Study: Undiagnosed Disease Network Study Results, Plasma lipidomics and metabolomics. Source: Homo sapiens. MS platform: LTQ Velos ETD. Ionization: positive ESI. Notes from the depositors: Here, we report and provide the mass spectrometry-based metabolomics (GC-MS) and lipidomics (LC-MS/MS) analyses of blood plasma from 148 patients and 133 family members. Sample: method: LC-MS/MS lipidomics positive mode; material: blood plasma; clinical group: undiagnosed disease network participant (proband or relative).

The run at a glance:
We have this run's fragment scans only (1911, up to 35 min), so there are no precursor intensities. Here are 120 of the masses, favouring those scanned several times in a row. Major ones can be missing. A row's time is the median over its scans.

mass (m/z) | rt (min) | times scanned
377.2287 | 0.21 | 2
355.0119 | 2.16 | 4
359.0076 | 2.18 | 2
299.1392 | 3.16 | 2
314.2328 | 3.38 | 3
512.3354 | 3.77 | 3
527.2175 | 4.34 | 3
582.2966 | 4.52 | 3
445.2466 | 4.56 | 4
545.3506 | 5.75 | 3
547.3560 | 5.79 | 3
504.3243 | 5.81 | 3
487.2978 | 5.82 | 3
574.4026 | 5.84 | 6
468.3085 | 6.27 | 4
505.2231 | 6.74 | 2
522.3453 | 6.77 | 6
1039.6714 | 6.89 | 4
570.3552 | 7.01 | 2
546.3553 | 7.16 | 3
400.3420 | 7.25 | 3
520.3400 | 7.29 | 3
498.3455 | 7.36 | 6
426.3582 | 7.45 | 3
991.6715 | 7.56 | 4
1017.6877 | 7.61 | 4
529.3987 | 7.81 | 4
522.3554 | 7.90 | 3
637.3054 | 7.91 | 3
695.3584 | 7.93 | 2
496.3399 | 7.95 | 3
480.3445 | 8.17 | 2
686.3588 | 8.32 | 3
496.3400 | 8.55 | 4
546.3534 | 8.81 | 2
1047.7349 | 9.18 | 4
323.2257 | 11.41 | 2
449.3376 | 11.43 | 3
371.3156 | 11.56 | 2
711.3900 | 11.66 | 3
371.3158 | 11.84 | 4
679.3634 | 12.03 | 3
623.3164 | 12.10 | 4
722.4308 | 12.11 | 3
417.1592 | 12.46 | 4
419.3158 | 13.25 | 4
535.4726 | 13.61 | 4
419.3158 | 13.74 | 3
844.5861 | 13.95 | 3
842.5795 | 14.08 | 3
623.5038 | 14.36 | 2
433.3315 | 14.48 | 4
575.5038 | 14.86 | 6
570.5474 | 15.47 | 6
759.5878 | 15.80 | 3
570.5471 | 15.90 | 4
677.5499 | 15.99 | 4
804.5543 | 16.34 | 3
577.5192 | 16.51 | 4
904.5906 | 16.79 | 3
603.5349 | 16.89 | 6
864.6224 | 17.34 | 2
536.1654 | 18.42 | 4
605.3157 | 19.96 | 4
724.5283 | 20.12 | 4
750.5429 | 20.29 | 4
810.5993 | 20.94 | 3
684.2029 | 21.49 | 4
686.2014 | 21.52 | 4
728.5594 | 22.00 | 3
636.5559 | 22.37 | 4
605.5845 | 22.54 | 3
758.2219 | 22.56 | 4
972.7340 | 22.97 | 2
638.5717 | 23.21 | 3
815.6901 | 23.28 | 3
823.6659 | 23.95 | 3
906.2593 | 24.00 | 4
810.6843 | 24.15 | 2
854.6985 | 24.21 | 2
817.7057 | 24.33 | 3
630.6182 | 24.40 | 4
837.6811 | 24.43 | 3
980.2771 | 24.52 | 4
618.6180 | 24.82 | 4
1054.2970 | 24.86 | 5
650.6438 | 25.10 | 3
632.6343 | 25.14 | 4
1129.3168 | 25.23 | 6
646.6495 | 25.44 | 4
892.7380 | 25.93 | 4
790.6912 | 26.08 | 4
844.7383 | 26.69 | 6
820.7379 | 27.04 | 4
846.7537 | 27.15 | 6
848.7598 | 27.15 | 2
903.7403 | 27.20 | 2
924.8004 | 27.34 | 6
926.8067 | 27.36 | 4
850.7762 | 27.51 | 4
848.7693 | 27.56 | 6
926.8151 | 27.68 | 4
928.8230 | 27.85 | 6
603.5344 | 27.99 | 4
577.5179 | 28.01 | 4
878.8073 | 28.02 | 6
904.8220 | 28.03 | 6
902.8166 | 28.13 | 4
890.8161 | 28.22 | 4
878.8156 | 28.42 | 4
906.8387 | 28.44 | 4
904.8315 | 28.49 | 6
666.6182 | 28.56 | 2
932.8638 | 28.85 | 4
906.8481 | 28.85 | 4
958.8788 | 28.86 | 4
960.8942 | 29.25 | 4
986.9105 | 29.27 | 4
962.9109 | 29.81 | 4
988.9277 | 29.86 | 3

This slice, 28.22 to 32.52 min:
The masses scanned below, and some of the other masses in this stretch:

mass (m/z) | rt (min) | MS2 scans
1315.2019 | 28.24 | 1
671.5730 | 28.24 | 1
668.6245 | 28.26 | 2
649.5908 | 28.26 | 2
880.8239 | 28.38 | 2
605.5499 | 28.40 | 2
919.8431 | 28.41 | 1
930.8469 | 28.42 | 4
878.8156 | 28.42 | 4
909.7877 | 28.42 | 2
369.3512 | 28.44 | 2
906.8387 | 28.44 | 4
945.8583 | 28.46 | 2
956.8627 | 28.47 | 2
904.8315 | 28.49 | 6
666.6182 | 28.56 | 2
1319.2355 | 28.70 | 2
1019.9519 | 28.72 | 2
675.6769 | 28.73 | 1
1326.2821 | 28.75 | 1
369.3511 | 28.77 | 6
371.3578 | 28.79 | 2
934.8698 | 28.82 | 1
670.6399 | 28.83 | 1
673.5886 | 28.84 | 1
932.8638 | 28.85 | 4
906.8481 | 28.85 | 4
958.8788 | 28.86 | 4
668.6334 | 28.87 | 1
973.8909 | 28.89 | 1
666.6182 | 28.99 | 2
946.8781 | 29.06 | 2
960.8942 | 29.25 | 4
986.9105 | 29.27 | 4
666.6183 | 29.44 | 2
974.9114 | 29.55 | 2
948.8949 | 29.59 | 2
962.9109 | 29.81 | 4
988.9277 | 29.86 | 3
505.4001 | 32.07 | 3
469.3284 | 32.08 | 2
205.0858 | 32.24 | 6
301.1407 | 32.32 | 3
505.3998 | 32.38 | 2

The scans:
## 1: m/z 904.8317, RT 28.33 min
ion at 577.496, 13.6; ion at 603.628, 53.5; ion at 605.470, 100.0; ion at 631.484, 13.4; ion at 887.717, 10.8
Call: Tentative composition C57H110NO6+. Much of the strong signal is not assigned to this ion.

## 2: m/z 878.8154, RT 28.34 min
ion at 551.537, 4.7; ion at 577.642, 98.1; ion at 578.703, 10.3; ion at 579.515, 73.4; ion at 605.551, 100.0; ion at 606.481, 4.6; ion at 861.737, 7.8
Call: Composition C55H108NO6+; not identified further. A better scan would help confirm this.

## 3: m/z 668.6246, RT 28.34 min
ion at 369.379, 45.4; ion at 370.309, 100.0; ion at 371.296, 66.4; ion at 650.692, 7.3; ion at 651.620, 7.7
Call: Tentative composition C45H80NO2+. The selected precursor is its M+2 isotope peak.

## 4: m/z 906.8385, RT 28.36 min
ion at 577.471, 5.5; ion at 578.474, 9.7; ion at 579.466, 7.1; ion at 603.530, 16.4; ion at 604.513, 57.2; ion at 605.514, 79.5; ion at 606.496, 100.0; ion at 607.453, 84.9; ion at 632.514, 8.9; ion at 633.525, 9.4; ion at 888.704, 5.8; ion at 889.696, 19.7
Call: Tentative composition C57H110NO6+. The selected precursor is its M+2 isotope peak.

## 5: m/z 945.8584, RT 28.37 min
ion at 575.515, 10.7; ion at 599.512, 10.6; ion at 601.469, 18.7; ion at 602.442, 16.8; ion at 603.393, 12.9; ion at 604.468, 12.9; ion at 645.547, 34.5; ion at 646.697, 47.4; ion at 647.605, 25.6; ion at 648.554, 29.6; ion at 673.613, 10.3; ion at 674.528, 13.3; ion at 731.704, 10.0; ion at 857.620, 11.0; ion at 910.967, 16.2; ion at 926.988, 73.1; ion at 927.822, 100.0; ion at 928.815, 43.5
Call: Tentative composition C59H113N2O6+. Another ion of the same compound would help confirm this. (p = 0.73).
Peak assignments:
m/z 927.822 C59H109NO6+•
m/z 731.704 C47H91N2O3+
m/z 673.613 C44H81O4+
m/z 648.554 C40H74NO5+
m/z 645.547 C41H73O5+
m/z 604.468 C37H64O6+•
m/z 575.515 C36H67N2O3+

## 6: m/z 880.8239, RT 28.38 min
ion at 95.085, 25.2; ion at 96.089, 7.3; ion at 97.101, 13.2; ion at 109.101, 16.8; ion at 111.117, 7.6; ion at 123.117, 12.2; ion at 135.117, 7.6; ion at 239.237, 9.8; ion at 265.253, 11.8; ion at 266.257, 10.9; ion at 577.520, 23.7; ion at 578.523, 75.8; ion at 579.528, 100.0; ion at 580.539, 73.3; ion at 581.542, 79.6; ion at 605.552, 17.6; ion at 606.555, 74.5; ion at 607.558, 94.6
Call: Composition C55H108NO6+; not identified further. The selected precursor is its M+2 isotope peak.

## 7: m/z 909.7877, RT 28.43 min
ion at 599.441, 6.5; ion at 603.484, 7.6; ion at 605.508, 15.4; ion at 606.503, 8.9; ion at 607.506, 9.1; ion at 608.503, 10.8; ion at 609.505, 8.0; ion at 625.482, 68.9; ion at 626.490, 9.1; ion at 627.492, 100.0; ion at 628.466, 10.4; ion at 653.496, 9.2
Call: Composition C57H106NaO6+; not identified further. A better scan would help confirm this.

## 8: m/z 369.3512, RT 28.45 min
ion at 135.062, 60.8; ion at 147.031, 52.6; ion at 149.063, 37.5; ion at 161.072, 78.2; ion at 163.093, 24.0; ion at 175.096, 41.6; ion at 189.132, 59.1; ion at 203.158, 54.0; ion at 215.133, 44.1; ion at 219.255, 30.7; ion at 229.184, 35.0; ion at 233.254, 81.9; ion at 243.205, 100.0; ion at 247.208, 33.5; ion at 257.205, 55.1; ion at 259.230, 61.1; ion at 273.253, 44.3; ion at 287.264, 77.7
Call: Tentative composition C27H45+. A better scan would help confirm this. Much of the strong signal is not assigned to this ion.

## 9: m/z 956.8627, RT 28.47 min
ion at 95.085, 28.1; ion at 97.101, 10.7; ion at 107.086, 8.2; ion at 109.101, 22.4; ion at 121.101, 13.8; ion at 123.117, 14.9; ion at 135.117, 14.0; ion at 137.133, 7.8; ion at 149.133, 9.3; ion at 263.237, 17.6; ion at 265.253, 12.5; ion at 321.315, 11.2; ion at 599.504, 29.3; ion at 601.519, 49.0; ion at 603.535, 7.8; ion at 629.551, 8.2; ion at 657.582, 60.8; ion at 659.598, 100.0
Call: [M+NH4]+ of TG 58:4, C61H110O6 (rule-based lipid annotation).
Peak assignments:
m/z 659.598 C43H79O4+
m/z 657.582 C43H77O4+
m/z 629.551 C41H73O4+
m/z 603.535 C39H71O4+
m/z 601.519 C39H69O4+
m/z 599.504 C39H67O4+
m/z 321.315 C22H41O+
m/z 265.253 C18H33O+
m/z 263.237 C18H31O+
m/z 149.133 C11H17+
m/z 137.133 C10H17+
m/z 135.117 C10H15+
m/z 123.117 C9H15+
m/z 121.101 C9H13+
m/z 109.101 C8H13+
m/z 107.086 C8H11+
m/z 97.101 C7H13+
m/z 95.085 C7H11+

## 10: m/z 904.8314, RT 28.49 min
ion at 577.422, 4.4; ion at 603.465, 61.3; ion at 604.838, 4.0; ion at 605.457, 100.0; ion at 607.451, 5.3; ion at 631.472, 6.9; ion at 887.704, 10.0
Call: Composition C57H110NO6+; not identified further. A better scan would help confirm this. Much of the strong signal is not assigned to this ion.

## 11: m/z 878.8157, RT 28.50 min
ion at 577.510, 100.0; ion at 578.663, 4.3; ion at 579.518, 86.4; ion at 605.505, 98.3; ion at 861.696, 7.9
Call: Tentative composition C55H108NO6+.

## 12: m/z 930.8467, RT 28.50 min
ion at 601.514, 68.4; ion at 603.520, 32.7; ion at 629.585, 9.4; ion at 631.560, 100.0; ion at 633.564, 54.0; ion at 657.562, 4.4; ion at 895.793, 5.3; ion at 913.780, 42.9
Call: Composition C59H112NO6+; not identified further.

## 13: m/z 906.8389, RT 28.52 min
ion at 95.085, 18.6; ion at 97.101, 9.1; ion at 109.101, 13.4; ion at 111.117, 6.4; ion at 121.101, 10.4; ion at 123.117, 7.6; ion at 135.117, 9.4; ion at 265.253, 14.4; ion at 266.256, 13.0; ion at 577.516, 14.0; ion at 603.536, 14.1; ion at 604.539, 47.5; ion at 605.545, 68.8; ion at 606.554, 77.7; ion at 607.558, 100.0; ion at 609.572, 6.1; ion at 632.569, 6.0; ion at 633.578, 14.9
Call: Tentative composition C57H110NO6+. The selected precursor is its M+2 isotope peak.

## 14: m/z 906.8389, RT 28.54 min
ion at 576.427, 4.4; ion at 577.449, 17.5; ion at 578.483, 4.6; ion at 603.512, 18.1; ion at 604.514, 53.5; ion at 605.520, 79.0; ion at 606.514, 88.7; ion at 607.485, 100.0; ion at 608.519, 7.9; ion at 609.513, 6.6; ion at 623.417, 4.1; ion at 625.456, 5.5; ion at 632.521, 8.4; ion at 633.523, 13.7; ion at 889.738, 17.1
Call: Tentative composition C57H110NO6+. The selected precursor is its M+2 isotope peak.

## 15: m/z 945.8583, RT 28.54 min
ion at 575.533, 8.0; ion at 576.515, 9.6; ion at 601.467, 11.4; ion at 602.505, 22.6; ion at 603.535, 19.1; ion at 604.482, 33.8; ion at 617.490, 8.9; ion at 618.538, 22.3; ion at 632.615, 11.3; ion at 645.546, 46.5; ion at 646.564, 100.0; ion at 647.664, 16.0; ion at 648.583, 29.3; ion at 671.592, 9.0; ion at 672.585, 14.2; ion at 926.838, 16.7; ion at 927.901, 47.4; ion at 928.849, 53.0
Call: Composition C59H113N2O6+; not identified further. Another ion of the same compound would help confirm this. (p = 0.94).
Peak assignments:
m/z 926.838 C59H110N2O5+•
m/z 671.592 C39H79N2O6+
m/z 648.583 C40H76N2O4+•
m/z 646.564 C40H74N2O4+•
m/z 645.546 C41H73O5+
m/z 604.482 C36H64N2O5+•
m/z 603.535 C39H71O4+

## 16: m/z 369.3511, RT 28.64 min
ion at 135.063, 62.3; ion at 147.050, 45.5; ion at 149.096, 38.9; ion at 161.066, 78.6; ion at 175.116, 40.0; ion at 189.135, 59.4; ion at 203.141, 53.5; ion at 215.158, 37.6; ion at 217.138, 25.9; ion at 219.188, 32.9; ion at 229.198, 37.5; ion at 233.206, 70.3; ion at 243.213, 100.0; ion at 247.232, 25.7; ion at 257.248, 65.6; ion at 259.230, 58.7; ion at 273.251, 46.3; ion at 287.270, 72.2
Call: Tentative composition C27H45+. A better scan would help confirm this. Much of the strong signal is not assigned to this ion.

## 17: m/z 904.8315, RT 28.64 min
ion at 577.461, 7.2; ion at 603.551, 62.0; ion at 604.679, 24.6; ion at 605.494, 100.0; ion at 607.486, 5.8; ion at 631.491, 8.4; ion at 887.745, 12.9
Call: Tentative composition C57H110NO6+. A better scan would help confirm this. Much of the strong signal is not assigned to this ion.

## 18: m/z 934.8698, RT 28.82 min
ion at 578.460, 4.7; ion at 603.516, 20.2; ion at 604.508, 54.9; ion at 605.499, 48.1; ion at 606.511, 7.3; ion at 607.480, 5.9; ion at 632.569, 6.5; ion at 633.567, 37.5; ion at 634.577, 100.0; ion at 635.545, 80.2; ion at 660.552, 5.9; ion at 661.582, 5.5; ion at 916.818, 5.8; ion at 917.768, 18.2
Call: Composition C59H114NO6+; not identified further. (p = 0.96) Likely class: Glycerolipids. The selected precursor is its M+2 isotope peak.

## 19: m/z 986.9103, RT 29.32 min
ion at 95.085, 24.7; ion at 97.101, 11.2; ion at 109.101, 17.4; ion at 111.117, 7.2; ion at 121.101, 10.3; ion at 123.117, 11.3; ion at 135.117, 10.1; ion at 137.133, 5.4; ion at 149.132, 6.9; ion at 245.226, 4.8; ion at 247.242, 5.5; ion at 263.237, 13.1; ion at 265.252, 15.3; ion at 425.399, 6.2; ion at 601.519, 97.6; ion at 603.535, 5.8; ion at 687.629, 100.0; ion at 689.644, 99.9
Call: triacylglycerol; TG 60:3; C63H116O6; [M+NH4]+. Sum composition; the individual chains are not resolved.
Peak assignments:
m/z 689.644 C45H85O4+
m/z 687.629 C45H83O4+
m/z 603.535 C39H71O4+
m/z 601.519 C39H69O4+
m/z 425.399 C27H53O3+
m/z 265.252 C18H33O+
m/z 263.237 C18H31O+
m/z 247.242 C18H31+
m/z 245.226 C18H29+
m/z 149.132 C11H17+
m/z 137.133 C10H17+
m/z 135.117 C10H15+
m/z 123.117 C9H15+
m/z 121.101 C9H13+
m/z 111.117 C8H15+
m/z 109.101 C8H13+
m/z 97.101 C7H13+
m/z 95.085 C7H11+

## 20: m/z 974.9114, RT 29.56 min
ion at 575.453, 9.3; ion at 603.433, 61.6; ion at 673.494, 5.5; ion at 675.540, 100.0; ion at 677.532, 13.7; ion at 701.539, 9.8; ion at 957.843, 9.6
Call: Tentative composition C62H120NO6+. Much of the strong signal is not assigned to this ion.

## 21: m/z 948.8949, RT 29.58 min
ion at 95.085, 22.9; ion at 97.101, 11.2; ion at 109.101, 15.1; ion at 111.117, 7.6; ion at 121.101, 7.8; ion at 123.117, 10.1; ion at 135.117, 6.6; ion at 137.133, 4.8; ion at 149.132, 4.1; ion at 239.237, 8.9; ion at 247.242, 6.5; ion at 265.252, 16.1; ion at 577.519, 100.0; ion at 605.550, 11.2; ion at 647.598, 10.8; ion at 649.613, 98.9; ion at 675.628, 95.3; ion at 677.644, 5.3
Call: Lipid: TG 57:1 (C60H114O6, [M+NH4]+).
Peak assignments:
m/z 677.644 C44H85O4+
m/z 675.628 C44H83O4+
m/z 649.613 C42H81O4+
m/z 647.598 C42H79O4+
m/z 605.550 C39H73O4+
m/z 577.519 C37H69O4+
m/z 265.252 C18H33O+
m/z 247.242 C18H31+
m/z 239.237 C16H31O+
m/z 149.132 C11H17+
m/z 137.133 C10H17+
m/z 135.117 C10H15+
m/z 123.117 C9H15+
m/z 121.101 C9H13+
m/z 111.117 C8H15+
m/z 109.101 C8H13+
m/z 97.101 C7H13+
m/z 95.085 C7H11+

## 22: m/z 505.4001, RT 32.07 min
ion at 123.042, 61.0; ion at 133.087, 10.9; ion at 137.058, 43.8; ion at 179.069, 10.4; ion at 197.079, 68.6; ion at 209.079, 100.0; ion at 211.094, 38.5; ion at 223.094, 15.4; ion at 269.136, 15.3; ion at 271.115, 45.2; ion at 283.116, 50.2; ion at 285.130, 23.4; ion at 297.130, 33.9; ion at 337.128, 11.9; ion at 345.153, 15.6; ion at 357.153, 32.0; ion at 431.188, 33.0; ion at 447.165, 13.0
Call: Unassigned.

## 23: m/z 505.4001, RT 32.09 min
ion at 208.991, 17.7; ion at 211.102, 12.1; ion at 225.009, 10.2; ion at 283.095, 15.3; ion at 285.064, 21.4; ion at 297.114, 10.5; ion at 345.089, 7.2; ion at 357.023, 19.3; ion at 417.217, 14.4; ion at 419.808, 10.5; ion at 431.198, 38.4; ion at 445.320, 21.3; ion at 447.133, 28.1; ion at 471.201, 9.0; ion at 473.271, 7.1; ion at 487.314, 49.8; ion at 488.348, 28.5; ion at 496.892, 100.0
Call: Tentative composition C30H53N2O4+. A better scan would help confirm this. Much of the strong signal is not assigned to this ion.

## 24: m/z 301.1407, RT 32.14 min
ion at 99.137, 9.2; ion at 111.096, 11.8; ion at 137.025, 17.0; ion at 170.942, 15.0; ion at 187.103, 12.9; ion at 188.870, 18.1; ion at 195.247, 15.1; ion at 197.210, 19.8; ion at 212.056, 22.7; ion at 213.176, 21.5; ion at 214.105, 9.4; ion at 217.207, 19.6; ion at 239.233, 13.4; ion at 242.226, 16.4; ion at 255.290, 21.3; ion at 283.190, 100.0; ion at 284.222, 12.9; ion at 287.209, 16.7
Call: Tentative composition C16H22NaO4+. A better scan would help confirm this. Much of the strong signal is not assigned to this ion.

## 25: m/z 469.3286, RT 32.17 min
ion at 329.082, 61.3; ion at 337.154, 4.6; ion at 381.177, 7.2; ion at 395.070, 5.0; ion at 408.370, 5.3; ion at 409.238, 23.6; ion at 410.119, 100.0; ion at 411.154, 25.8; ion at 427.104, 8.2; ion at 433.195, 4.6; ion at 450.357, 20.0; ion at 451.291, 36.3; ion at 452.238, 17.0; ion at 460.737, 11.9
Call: Tentative composition C28H46NaO4+. Another ion of the same compound would help confirm this.

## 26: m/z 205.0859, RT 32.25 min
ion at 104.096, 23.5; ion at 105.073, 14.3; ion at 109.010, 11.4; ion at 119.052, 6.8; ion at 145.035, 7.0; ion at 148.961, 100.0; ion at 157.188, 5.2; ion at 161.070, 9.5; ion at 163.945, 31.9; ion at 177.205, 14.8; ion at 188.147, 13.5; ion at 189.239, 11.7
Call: Likely inorganic or metal-containing ion. A better scan would help confirm this. (p = 0.78)

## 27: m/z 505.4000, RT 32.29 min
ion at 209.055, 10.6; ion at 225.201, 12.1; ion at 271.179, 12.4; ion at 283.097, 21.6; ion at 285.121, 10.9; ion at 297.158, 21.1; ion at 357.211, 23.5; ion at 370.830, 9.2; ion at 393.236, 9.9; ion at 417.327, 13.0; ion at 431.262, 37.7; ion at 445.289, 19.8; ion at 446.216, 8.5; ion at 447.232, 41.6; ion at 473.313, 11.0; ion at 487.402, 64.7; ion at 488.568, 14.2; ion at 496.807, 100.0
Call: Tentative composition C30H53N2O4+. A better scan would help confirm this. Much of the strong signal is not assigned to this ion.

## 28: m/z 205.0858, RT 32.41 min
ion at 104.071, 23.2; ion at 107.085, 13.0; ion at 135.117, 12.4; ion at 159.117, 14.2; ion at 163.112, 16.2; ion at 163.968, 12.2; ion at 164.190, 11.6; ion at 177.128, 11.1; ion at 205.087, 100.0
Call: Composition C12H13O3+; not identified further. A better scan would help confirm this.

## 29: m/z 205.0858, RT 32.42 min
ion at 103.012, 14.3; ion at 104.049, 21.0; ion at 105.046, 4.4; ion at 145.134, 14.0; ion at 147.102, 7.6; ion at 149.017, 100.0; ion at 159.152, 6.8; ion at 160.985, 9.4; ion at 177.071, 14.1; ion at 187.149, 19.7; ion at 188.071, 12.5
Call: Composition C12H13O3+; not identified further. A better scan would help confirm this. Much of the strong signal is not assigned to this ion.

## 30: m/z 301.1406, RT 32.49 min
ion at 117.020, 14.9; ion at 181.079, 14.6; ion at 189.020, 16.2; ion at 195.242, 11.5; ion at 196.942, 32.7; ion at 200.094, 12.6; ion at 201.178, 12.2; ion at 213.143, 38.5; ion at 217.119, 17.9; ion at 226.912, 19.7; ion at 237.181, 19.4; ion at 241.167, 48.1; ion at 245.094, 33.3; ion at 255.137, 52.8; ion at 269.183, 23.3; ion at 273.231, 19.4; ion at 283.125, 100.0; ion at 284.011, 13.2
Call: Tentative composition C16H22NaO4+. A better scan would help confirm this. Much of the strong signal is not assigned to this ion.

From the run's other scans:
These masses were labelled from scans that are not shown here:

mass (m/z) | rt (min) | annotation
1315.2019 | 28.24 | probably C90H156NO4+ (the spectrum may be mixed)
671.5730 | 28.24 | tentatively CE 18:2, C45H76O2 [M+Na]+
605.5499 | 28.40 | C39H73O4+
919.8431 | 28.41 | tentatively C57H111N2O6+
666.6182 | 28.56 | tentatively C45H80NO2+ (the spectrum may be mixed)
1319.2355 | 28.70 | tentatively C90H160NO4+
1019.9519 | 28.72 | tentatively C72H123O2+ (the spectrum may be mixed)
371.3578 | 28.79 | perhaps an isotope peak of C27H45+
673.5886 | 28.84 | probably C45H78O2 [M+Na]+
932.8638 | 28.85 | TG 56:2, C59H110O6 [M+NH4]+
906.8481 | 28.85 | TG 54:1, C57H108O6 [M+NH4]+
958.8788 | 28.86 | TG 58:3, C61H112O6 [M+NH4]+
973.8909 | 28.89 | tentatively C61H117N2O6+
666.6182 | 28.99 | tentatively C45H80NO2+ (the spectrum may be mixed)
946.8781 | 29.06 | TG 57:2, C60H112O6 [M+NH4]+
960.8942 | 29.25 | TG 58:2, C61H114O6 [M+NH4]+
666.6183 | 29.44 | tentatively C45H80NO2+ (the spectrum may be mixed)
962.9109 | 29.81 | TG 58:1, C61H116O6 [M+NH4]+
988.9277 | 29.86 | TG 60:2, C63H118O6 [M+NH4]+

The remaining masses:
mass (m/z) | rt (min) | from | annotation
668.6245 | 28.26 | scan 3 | perhaps an isotope peak of C45H80NO2+
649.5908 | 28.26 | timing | probably [M+H]+ of the molecule that gives 671.5730 (tentatively CE 18:2)
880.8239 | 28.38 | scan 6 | perhaps an isotope peak of C55H108NO6+
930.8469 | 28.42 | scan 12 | probably C59H112NO6+
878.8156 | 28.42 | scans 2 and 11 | probably C55H108NO6+
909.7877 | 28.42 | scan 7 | probably C57H106NaO6+
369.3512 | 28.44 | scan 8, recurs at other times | tentatively C27H45+ (the spectrum may be mixed) (perhaps background, or a peak's tail)
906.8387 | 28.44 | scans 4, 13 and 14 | perhaps an isotope peak of C57H110NO6+
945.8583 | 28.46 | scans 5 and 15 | tentatively C59H113N2O6+
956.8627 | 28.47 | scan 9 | TG 58:4, C61H110O6 [M+NH4]+
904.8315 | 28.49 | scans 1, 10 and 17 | tentatively C57H110NO6+ (the spectrum may be mixed)
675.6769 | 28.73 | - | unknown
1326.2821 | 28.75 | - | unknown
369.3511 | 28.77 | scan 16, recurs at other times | tentatively C27H45+ (the spectrum may be mixed) (perhaps background, or a peak's tail)
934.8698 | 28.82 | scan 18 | perhaps an isotope peak of C59H114NO6+
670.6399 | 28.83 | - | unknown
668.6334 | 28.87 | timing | probably [M+NH4]+ of the molecule that gives 673.5886 (C45H78O2)
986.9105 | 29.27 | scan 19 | TG 60:3, C63H116O6 [M+NH4]+
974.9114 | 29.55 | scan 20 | tentatively C62H120NO6+ (the spectrum may be mixed)
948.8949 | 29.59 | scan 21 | TG 57:1, C60H114O6 [M+NH4]+
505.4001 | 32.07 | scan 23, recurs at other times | tentatively C30H53N2O4+ (the spectrum may be mixed) (perhaps background, or a peak's tail)
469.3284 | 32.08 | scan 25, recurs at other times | tentatively C28H46NaO4+ (perhaps background, or a peak's tail)
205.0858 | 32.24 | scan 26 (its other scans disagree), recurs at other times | probably an inorganic or metal-containing ion (perhaps background, or a peak's tail)
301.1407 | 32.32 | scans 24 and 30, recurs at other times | tentatively C16H22NaO4+ (the spectrum may be mixed) (perhaps background, or a peak's tail)
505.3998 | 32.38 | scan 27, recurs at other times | tentatively C30H53N2O4+ (the spectrum may be mixed) (perhaps background, or a peak's tail)

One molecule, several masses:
- At 28.24 min, 2 masses probably come from one molecule, tentatively CE 18:2 (C45H76O2): 671.5730 [M+Na]+ and 649.5908 [M+H]+.
- At 28.84 min, 2 masses probably come from one molecule, C45H78O2: 673.5886 [M+Na]+ and 668.6334 [M+NH4]+.